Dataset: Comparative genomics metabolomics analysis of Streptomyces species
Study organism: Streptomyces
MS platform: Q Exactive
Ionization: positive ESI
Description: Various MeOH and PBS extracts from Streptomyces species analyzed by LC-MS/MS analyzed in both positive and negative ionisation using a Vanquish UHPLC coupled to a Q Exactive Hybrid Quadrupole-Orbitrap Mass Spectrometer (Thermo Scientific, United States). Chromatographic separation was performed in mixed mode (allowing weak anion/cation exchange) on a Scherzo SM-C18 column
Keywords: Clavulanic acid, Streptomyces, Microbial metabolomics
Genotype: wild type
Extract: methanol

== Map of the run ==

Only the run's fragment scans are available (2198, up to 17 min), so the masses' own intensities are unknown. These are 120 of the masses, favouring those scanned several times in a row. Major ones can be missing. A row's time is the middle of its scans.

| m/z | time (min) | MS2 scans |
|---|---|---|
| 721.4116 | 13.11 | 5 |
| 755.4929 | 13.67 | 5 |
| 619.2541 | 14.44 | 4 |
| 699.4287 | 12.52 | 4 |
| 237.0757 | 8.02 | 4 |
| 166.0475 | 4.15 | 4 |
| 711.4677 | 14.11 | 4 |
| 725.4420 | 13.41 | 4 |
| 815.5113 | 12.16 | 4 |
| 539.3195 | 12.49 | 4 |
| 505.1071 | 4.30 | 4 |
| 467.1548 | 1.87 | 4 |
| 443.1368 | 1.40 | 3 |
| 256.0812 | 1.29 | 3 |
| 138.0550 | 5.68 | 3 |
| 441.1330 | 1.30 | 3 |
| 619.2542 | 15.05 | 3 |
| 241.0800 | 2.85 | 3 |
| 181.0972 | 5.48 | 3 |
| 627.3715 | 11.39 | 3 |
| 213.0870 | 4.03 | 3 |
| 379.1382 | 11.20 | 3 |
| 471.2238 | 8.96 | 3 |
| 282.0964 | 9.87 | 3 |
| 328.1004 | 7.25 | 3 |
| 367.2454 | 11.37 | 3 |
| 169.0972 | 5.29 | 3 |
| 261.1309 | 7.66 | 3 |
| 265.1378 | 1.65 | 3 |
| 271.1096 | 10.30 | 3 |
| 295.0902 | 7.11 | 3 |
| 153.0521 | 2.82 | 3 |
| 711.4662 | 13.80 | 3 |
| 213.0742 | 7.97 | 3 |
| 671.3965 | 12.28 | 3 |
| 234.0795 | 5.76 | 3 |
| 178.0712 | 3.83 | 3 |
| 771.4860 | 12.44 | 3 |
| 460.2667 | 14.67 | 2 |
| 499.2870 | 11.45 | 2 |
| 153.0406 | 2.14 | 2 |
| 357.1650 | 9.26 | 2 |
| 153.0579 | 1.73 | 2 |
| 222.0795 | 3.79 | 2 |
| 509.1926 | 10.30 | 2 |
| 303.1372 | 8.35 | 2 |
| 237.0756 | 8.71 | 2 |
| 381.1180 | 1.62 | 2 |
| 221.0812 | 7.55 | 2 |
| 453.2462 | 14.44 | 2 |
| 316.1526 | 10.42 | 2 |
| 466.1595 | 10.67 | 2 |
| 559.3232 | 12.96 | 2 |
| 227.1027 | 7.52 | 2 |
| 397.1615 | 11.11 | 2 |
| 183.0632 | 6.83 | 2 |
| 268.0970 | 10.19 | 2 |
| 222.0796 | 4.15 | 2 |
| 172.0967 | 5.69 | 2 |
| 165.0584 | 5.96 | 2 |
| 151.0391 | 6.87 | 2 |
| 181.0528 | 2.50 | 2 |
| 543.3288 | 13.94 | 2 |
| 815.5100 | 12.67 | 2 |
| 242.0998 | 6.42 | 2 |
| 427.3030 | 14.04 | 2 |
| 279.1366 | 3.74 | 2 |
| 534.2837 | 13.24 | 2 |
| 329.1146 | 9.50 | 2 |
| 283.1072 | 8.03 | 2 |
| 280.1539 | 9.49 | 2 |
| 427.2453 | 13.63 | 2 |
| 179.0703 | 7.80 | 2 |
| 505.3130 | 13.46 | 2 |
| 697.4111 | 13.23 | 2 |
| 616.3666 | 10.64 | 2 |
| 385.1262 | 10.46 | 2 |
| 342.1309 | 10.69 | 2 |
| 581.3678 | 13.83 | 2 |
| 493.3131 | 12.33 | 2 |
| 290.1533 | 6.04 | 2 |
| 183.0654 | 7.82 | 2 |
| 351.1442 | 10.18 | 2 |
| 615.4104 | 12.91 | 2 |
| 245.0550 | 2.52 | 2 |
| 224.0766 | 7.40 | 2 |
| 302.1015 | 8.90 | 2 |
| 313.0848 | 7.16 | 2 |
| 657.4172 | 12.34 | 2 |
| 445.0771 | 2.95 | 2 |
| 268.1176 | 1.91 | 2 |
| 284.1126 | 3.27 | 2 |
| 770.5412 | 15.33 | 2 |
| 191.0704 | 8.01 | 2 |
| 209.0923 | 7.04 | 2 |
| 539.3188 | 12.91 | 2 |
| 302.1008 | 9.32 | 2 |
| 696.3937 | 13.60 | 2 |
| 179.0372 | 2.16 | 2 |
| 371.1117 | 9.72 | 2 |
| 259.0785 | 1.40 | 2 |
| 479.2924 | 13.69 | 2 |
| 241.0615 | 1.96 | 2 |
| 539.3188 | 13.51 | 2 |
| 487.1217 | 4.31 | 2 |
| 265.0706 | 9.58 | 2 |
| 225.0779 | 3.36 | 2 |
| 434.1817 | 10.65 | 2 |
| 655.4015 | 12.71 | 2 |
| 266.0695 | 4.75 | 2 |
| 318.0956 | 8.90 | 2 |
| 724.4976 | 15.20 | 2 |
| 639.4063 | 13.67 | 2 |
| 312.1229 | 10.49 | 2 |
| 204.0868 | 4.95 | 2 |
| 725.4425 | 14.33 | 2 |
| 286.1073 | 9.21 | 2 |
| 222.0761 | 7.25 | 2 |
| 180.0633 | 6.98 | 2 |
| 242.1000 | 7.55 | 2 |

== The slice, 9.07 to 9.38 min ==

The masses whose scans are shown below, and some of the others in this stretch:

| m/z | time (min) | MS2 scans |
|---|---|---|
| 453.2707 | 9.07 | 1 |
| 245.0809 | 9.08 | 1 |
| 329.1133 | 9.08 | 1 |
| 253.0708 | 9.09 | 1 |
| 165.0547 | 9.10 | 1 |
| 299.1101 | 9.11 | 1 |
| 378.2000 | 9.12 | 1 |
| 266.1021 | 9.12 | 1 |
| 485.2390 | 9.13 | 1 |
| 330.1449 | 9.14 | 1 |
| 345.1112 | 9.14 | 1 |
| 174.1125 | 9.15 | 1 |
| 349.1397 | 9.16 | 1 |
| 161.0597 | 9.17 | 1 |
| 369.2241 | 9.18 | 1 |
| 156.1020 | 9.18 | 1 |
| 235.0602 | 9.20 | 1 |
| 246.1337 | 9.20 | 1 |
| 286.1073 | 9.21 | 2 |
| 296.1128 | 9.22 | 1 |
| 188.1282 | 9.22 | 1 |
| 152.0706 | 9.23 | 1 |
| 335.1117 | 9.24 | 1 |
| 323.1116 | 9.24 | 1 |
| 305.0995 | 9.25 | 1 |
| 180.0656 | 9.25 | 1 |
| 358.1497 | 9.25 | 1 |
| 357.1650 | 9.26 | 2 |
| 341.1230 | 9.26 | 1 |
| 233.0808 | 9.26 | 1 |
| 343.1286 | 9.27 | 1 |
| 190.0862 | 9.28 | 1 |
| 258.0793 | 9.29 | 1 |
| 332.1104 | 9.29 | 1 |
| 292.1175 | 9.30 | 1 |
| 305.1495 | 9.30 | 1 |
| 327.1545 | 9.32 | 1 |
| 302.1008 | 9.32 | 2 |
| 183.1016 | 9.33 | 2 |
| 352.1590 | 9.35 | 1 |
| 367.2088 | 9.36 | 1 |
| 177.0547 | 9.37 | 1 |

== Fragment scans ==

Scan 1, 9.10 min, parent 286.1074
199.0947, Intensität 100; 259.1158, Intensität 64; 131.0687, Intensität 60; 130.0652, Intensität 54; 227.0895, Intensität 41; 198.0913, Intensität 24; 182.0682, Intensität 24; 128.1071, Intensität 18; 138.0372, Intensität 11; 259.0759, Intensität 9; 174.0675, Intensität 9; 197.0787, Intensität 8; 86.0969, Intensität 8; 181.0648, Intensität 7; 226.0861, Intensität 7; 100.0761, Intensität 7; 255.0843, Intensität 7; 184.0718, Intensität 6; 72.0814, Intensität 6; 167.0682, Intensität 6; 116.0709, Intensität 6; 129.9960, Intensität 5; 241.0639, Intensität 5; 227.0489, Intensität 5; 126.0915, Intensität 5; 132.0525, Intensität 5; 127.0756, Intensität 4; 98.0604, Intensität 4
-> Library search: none. No confident formula. Low-mass fragments fit 130.0652 C9H8N+, 128.1071 C7H14NO+, 116.0709 C5H10NO2+, 100.0761 C5H10NO+, 86.0969 C5H12N+, 72.0814 C4H10N+. Possible markers: 130.0652 (indole methylene).

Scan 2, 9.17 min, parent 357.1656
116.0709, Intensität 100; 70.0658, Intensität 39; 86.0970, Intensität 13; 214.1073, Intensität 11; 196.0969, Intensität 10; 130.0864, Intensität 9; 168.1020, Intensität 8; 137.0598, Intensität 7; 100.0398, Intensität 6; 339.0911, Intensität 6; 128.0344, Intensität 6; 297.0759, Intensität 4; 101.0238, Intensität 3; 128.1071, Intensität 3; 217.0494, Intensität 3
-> C16H25N2O7+; most likely C16H24N2O7 as [M+H]+. No structure assigned.
Annotated peaks: m/z 70.0658 C4H8N+ | m/z 86.0970 C5H12N+ | m/z 100.0398 C4H6NO2+ | m/z 116.0709 C5H10NO2+ | m/z 128.0344 C5H6NO3+ | m/z 130.0864 C6H12NO2+ | m/z 137.0598 C8H9O2+ | m/z 168.1020 C9H14NO2+ | m/z 196.0969 C10H14NO3+ | m/z 214.1073 C10H16NO4+

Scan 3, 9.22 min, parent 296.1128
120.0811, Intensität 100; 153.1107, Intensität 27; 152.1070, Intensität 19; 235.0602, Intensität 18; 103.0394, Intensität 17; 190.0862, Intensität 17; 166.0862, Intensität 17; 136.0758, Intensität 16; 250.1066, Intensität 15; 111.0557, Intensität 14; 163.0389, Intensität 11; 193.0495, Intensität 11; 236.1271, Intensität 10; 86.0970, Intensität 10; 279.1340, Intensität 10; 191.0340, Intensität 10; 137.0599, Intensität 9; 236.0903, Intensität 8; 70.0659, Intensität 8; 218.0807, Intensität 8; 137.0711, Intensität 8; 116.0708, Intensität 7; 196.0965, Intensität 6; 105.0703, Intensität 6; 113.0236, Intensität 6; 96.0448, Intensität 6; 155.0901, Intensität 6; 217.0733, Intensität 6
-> C14H18NO6+; most likely C14H17NO6 as [M+H]+. No structure assigned.
Annotated peaks: m/z 70.0659 C4H8N+ | m/z 86.0970 C5H12N+ | m/z 96.0448 C5H6NO+ | m/z 103.0394 C4H7O3+ | m/z 105.0703 C8H9+ | m/z 113.0236 C5H5O3+ | m/z 116.0708 C5H10NO2+ | m/z 120.0811 C8H10N+ | m/z 136.0758 C8H10NO+ | m/z 137.0599 C8H9O2+ | m/z 152.1070 C9H14NO+ | m/z 163.0389 C9H7O3+ | m/z 166.0862 C9H12NO2+ | m/z 190.0862 C11H12NO2+ | m/z 191.0340 C10H7O4+ | m/z 193.0495 C10H9O4+ | m/z 196.0965 C10H14NO3+ | m/z 235.0602 C12H11O5+

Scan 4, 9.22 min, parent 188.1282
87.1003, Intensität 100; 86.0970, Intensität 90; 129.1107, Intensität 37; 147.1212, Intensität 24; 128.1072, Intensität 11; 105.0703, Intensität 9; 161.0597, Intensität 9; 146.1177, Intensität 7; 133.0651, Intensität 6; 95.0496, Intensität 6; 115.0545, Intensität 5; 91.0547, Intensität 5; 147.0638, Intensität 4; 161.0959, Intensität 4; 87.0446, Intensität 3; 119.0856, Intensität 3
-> C9H18NO3+; most likely C9H17NO3 as [M+H]+. No structure assigned. Much of the strong signal is not assigned to this ion.

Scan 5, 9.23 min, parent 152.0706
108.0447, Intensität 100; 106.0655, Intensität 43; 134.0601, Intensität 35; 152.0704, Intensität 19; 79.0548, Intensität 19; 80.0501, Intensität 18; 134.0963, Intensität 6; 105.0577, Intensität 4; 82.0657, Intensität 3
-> The ion is C8H10NO2+.
Annotated peaks: m/z 79.0548 C6H7+ | m/z 80.0501 C5H6N+ | m/z 106.0655 C7H8N+ | m/z 108.0447 C6H6NO+ | m/z 134.0601 C8H8NO+ | m/z 152.0704 C8H10NO2+ precursor
Possible structures for C8H11NO3 [M+H-H2O]+ (probability): 1-(2-hydroxyethyl)-5-(hydroxymethyl)pyrrole-2-carbaldehyde, O=Cc1ccc(CO)n1CCO 0.40 | none of these 0.60

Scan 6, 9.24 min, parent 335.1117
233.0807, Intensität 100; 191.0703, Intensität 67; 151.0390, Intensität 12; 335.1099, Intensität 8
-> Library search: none. Candidate ion formulas, none certain: C17H19O7+ 0.58; C11H20N4O6P+ 0.14. If right, neutral C17H18O7, [M+H]+. Under C17H19O7+: fragments: 233.0807 C13H13O4+, 191.0703 C11H11O3+, 151.0390 C8H7O3+.

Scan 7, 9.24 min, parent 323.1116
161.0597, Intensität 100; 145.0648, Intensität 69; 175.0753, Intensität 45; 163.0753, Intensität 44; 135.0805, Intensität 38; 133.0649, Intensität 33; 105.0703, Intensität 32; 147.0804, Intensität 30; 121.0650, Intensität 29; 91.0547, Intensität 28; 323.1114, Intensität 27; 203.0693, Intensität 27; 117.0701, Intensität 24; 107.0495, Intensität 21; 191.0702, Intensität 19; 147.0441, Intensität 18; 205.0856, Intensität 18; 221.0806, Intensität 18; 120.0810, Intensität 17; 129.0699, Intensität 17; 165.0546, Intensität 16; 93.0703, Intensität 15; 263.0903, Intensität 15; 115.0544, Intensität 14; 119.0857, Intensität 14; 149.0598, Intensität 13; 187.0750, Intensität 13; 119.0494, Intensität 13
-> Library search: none. Candidate ion formulas, none certain: C10H20N4O6P+ 0.10. Mass differences fit C2H4O2 to 263.0903, C5H8O4 to 191.0702, C6H10O5 to 161.0597, C6H8O6 to 147.0804. Low-mass fragments fit 147.0804 C10H11O+, 135.0805 C9H11O+, 129.0699 C10H9+, 121.0650 C8H9O+, 120.0810 C8H10N+, 119.0857 C9H11+, 117.0701 C9H9+, 115.0544 C9H7+, 107.0495 C7H7O+, 105.0703 C8H9+, 93.0703 C7H9+, 91.0547 C7H7+. Possible markers: 120.0810 (phenylalanine immonium), 91.0547 (benzyl or tropylium).

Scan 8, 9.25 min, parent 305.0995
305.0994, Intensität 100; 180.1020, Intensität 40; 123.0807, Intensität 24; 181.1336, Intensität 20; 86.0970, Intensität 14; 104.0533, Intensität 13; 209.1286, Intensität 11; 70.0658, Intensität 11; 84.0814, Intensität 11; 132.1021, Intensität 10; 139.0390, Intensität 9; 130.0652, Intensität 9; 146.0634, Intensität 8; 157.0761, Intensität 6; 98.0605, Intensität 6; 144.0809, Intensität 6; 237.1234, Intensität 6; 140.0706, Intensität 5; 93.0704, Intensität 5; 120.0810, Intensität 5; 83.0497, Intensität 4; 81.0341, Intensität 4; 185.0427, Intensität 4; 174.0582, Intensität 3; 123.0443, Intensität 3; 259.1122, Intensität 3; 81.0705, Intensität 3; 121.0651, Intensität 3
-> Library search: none. Candidate ion formulas, none certain: C12H21N2O3S2+ 0.09. Low-mass fragments fit 157.0761 C10H9N2+, 144.0809 C10H10N+, 140.0706 C7H10NO2+, 139.0390 C7H7O3+, 132.1021 C6H14NO2+, 130.0652 C9H8N+, 123.0807 C8H11O+, 123.0443 C7H7O2+, 121.0651 C8H9O+, 120.0810 C8H10N+, 98.0605 C5H8NO+, 93.0704 C7H9+, 86.0970 C5H12N+, 84.0814 C5H10N+, 83.0497 C5H7O+, 81.0705 C6H9+, 81.0341 C5H5O+, 70.0658 C4H8N+. Possible markers: 130.0652 (indole methylene), 86.0970 (leucine or isoleucine immonium), 84.0814 (lysine or pipecolate immonium).

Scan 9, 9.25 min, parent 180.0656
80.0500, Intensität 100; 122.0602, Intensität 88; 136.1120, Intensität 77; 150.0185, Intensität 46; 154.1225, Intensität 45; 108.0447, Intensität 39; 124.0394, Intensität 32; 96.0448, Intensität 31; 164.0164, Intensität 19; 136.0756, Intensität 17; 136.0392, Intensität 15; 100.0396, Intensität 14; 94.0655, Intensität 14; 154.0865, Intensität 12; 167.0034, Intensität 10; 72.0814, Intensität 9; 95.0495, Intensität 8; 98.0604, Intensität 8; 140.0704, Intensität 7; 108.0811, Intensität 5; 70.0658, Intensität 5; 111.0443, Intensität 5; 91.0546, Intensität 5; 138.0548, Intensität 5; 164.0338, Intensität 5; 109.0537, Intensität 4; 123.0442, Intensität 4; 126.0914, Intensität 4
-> The ion is C9H10NO3+.
Annotated peaks: m/z 80.0500 C5H6N+ | m/z 91.0546 C7H7+ | m/z 94.0655 C6H8N+ | m/z 95.0495 C6H7O+ | m/z 96.0448 C5H6NO+ | m/z 98.0604 C5H8NO+ | m/z 100.0396 C4H6NO2+ | m/z 108.0447 C6H6NO+ | m/z 108.0811 C7H10N+ | m/z 111.0443 C6H7O2+ | m/z 122.0602 C7H8NO+ | m/z 123.0442 C7H7O2+ | m/z 124.0394 C6H6NO2+ | m/z 136.0392 C7H6NO2+ | m/z 136.0756 C8H10NO+ | m/z 138.0548 C7H8NO2+ | m/z 150.0185 C7H4NO3+ | m/z 164.0338 C8H6NO3+

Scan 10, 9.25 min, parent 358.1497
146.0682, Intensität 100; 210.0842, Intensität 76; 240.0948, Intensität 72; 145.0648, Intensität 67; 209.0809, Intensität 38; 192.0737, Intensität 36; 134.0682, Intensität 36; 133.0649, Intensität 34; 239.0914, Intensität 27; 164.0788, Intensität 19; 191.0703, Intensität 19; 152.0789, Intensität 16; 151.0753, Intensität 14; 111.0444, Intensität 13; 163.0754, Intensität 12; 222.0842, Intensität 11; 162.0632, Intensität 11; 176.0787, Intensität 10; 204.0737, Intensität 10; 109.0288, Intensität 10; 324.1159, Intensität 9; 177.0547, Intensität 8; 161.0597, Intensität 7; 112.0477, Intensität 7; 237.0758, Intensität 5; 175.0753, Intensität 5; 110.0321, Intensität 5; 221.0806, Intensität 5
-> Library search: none. No confident formula. Low-mass fragments fit 111.0444 C6H7O2+, 109.0288 C6H5O2+.

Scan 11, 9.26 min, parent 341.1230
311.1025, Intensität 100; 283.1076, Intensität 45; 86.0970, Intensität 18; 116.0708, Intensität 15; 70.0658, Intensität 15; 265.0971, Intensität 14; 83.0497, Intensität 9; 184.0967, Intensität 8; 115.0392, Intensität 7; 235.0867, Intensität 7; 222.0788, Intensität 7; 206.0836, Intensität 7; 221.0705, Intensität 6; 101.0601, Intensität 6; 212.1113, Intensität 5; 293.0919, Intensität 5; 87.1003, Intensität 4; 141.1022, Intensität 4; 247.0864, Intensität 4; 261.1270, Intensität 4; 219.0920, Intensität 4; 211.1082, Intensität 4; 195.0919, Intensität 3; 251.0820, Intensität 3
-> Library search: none. No confident formula. Low-mass fragments fit 116.0708 C5H10NO2+, 115.0392 C5H7O3+, 101.0601 C5H9O2+, 86.0970 C5H12N+, 83.0497 C5H7O+, 70.0658 C4H8N+. Possible markers: 86.0970 (leucine or isoleucine immonium).

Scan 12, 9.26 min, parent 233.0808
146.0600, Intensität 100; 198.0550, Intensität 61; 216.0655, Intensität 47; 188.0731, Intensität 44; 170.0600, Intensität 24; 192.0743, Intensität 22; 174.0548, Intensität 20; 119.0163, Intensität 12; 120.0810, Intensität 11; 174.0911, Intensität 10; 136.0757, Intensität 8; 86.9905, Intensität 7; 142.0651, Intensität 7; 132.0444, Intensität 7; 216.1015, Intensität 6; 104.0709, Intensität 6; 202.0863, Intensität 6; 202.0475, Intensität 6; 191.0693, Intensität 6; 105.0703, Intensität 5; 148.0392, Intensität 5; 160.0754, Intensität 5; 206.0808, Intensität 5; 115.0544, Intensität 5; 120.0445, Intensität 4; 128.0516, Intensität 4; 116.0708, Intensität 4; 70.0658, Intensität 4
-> Likely calcium adduct ion: CaC7H17N2O4+.

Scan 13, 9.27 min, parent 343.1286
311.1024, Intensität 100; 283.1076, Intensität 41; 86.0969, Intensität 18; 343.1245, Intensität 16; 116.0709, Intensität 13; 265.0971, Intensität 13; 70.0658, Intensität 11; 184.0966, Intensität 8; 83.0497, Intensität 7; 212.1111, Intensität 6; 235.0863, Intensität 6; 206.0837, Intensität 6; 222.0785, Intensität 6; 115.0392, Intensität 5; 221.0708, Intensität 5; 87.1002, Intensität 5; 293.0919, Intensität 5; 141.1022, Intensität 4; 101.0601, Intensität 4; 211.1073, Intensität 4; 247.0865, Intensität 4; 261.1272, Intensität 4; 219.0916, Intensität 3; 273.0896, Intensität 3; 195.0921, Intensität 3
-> C18H19N2O5+; most likely C18H18N2O5 as [M+H]+. No structure assigned.
Annotated peaks: m/z 70.0658 C4H8N+ | m/z 83.0497 C5H7O+ | m/z 86.0969 C5H12N+ | m/z 115.0392 C5H7O3+ | m/z 116.0709 C5H10NO2+ | m/z 141.1022 C7H13N2O+ | m/z 184.0966 C9H14NO3+ | m/z 221.0708 C14H9N2O+ | m/z 235.0863 C15H11N2O+ | m/z 265.0971 C16H13N2O2+ | m/z 283.1076 C16H15N2O3+ | m/z 293.0919 C17H13N2O3+ | m/z 311.1024 C17H15N2O4+

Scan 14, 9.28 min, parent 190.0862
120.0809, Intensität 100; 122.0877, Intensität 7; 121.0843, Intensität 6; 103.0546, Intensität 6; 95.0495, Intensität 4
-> The ion is C11H12NO2+.
Annotated peaks: m/z 95.0495 C6H7O+ | m/z 103.0546 C8H7+ | m/z 120.0809 C8H10N+

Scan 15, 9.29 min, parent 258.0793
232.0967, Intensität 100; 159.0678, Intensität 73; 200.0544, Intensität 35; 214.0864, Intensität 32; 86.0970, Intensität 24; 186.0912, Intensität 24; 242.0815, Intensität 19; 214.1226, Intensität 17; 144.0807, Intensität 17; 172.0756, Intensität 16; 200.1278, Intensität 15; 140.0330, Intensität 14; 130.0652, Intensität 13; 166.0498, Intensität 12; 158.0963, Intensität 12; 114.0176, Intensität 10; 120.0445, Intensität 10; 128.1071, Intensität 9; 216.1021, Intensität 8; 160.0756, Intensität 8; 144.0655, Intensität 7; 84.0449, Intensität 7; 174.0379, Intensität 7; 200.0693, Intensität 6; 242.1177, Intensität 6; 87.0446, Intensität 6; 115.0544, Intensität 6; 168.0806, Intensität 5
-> Best ion formula, uncertain: C11H16NO4S+. This ion alone may not settle the call.

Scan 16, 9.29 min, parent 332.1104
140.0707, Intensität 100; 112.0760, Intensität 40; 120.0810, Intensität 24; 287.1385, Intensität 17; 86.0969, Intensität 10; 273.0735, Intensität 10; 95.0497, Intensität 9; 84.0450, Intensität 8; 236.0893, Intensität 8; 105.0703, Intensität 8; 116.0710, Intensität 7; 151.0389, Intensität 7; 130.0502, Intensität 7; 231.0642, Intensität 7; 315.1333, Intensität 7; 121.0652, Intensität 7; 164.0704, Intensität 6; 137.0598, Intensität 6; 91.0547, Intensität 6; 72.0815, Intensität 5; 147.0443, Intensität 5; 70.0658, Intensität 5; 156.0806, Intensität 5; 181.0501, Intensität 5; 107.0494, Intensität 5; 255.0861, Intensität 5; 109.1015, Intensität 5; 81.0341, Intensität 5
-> Best ion formula, uncertain: C15H19NNaO6+.
Annotated peaks: m/z 70.0658 C4H8N+ | m/z 72.0815 C4H10N+ | m/z 81.0341 C5H5O+ | m/z 84.0450 C4H6NO+ | m/z 86.0969 C5H12N+ | m/z 91.0547 C7H7+ | m/z 95.0497 C6H7O+ | m/z 105.0703 C8H9+ | m/z 107.0494 C7H7O+ | m/z 109.1015 C8H13+ | m/z 112.0760 C6H10NO+ | m/z 116.0710 C5H10NO2+ | m/z 120.0810 C8H10N+ | m/z 121.0652 C8H9O+ | m/z 130.0502 C5H8NO3+ | m/z 137.0598 C8H9O2+ | m/z 140.0707 C7H10NO2+ | m/z 147.0443 C9H7O2+ | m/z 151.0389 C8H7O3+ | m/z 156.0806 C11H10N+ | m/z 164.0704 C9H10NO2+ | m/z 181.0501 C9H9O4+ | m/z 231.0642 C11H12NaO4+ | m/z 236.0893 C10H15NNaO4+ | m/z 255.0861 C12H15O6+ | m/z 273.0735 C13H14NaO5+

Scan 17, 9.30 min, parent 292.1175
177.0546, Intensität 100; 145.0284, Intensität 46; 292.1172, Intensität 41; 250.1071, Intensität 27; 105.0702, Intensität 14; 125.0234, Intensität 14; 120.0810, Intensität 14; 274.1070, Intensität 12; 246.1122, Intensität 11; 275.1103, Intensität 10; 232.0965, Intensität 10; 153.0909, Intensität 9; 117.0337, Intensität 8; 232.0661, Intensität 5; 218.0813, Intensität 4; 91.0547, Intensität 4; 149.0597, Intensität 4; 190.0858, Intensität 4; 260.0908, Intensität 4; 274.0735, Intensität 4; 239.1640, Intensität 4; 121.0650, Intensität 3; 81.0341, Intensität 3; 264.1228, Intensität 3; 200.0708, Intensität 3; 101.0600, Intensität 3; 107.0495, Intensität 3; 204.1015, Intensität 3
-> C15H18NO5+; most likely C15H17NO5 as [M+H]+. No structure assigned.
Annotated peaks: m/z 91.0547 C7H7+ | m/z 105.0702 C8H9+ | m/z 117.0337 C8H5O+ | m/z 120.0810 C8H10N+ | m/z 125.0234 C6H5O3+ | m/z 145.0284 C9H5O2+ | m/z 149.0597 C9H9O2+ | m/z 153.0909 C9H13O2+ | m/z 177.0546 C10H9O3+ | m/z 218.0813 C12H12NO3+ | m/z 232.0965 C13H14NO3+ | m/z 246.1122 C14H16NO3+ | m/z 250.1071 C13H16NO4+ | m/z 292.1172 C15H18NO5+ precursor

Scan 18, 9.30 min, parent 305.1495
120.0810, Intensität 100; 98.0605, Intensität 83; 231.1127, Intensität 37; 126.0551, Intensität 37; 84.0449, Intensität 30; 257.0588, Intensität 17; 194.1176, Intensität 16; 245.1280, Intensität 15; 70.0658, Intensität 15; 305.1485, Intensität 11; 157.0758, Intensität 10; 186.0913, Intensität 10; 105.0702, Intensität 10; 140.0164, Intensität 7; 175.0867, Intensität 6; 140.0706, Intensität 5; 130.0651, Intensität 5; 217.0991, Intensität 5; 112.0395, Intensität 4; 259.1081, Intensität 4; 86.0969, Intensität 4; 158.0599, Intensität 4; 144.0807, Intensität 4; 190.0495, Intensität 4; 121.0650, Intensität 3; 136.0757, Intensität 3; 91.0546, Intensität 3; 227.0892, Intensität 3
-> C16H21N2O4+; most likely C16H20N2O4 as [M+H]+. No structure assigned. This scan alone may not settle the call.
Annotated peaks: m/z 70.0658 C4H8N+ | m/z 84.0449 C4H6NO+ | m/z 86.0969 C5H12N+ | m/z 98.0605 C5H8NO+ | m/z 105.0702 C8H9+ | m/z 112.0395 C5H6NO2+ | m/z 120.0810 C8H10N+ | m/z 126.0551 C6H8NO2+ | m/z 130.0651 C9H8N+ | m/z 140.0706 C7H10NO2+ | m/z 157.0758 C10H9N2+ | m/z 158.0599 C10H8NO+ | m/z 175.0867 C10H11N2O+ | m/z 186.0913 C12H12NO+ | m/z 194.1176 C11H16NO2+ | m/z 231.1127 C13H15N2O2+ | m/z 259.1081 C14H15N2O3+ | m/z 305.1485 C16H21N2O4+ precursor

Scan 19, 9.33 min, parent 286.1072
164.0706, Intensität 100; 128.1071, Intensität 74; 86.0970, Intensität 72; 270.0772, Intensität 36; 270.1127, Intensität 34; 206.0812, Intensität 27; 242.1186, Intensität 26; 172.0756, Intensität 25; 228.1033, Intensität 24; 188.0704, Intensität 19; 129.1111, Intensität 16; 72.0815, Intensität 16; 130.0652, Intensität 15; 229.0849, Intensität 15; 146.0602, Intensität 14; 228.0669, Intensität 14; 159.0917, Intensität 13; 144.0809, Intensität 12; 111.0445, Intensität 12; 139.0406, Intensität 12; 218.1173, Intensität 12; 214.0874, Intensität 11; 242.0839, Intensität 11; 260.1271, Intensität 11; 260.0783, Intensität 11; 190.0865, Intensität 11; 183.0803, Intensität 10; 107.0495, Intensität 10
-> C16H16NO4+; most likely C16H15NO4 as [M+H]+. No structure assigned.
Annotated peaks: m/z 72.0815 C4H10N+ | m/z 107.0495 C7H7O+ | m/z 111.0445 C6H7O2+ | m/z 130.0652 C9H8N+ | m/z 144.0809 C10H10N+ | m/z 146.0602 C9H8NO+ | m/z 164.0706 C9H10NO2+ | m/z 172.0756 C11H10NO+ | m/z 183.0803 C13H11O+ | m/z 188.0704 C11H10NO2+ | m/z 190.0865 C11H12NO2+ | m/z 206.0812 C11H12NO3+ | m/z 214.0874 C13H12NO2+ | m/z 228.0669 C13H10NO3+ | m/z 228.1033 C14H14NO2+ | m/z 242.1186 C15H16NO2+ | m/z 270.0772 C15H12NO4+

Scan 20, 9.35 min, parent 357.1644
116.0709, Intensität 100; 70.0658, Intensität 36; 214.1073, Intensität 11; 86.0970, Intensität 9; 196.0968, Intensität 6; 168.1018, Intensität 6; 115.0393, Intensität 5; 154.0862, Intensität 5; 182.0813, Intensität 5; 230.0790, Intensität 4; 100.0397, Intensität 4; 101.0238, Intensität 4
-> C16H25N2O7+; most likely C16H24N2O7 as [M+H]+. No structure assigned.
Annotated peaks: m/z 70.0658 C4H8N+ | m/z 86.0970 C5H12N+ | m/z 115.0393 C5H7O3+ | m/z 116.0709 C5H10NO2+ | m/z 154.0862 C8H12NO2+ | m/z 168.1018 C9H14NO2+ | m/z 182.0813 C9H12NO3+ | m/z 196.0968 C10H14NO3+ | m/z 214.1073 C10H16NO4+

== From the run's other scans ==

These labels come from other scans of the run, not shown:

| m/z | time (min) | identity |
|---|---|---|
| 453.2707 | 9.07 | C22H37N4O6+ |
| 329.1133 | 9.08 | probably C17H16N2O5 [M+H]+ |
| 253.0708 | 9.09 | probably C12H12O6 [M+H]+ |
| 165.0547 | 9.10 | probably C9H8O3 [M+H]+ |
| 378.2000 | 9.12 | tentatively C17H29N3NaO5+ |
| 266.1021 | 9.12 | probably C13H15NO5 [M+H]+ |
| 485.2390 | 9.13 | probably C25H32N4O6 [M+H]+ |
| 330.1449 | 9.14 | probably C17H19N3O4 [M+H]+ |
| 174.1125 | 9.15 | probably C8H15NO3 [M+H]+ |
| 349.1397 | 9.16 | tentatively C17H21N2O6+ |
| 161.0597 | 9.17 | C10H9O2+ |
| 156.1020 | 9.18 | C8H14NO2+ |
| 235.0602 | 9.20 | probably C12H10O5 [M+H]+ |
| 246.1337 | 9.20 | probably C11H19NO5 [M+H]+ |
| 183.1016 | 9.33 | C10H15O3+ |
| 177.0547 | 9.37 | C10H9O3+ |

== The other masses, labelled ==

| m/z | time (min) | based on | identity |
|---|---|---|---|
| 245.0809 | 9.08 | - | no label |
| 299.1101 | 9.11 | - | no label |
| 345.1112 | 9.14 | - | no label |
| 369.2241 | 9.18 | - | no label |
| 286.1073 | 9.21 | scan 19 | probably C16H15NO4 [M+H]+ |
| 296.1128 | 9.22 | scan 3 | probably C14H17NO6 [M+H]+ |
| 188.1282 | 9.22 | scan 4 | probably C9H17NO3 [M+H]+ (the spectrum may be mixed) |
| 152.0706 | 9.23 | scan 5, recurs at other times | C8H10NO2+ (perhaps background, or a peak's tail) |
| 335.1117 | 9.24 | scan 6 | no label |
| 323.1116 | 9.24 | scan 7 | no label |
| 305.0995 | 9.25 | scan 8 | no label |
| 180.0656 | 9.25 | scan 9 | C9H10NO3+ |
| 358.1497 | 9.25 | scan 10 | no label |
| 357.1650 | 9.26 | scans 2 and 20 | probably C16H24N2O7 [M+H]+ |
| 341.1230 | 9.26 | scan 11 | no label |
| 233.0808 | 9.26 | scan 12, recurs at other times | probably a calcium adduct ion (perhaps background, or a peak's tail) |
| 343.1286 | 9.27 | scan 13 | probably C18H18N2O5 [M+H]+ |
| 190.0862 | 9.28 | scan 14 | C11H12NO2+ |
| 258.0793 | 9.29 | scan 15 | tentatively C11H16NO4S+ |
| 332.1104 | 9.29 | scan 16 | tentatively C15H19NNaO6+ |
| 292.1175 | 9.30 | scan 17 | probably C15H17NO5 [M+H]+ |
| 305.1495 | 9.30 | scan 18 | probably C16H20N2O4 [M+H]+ |
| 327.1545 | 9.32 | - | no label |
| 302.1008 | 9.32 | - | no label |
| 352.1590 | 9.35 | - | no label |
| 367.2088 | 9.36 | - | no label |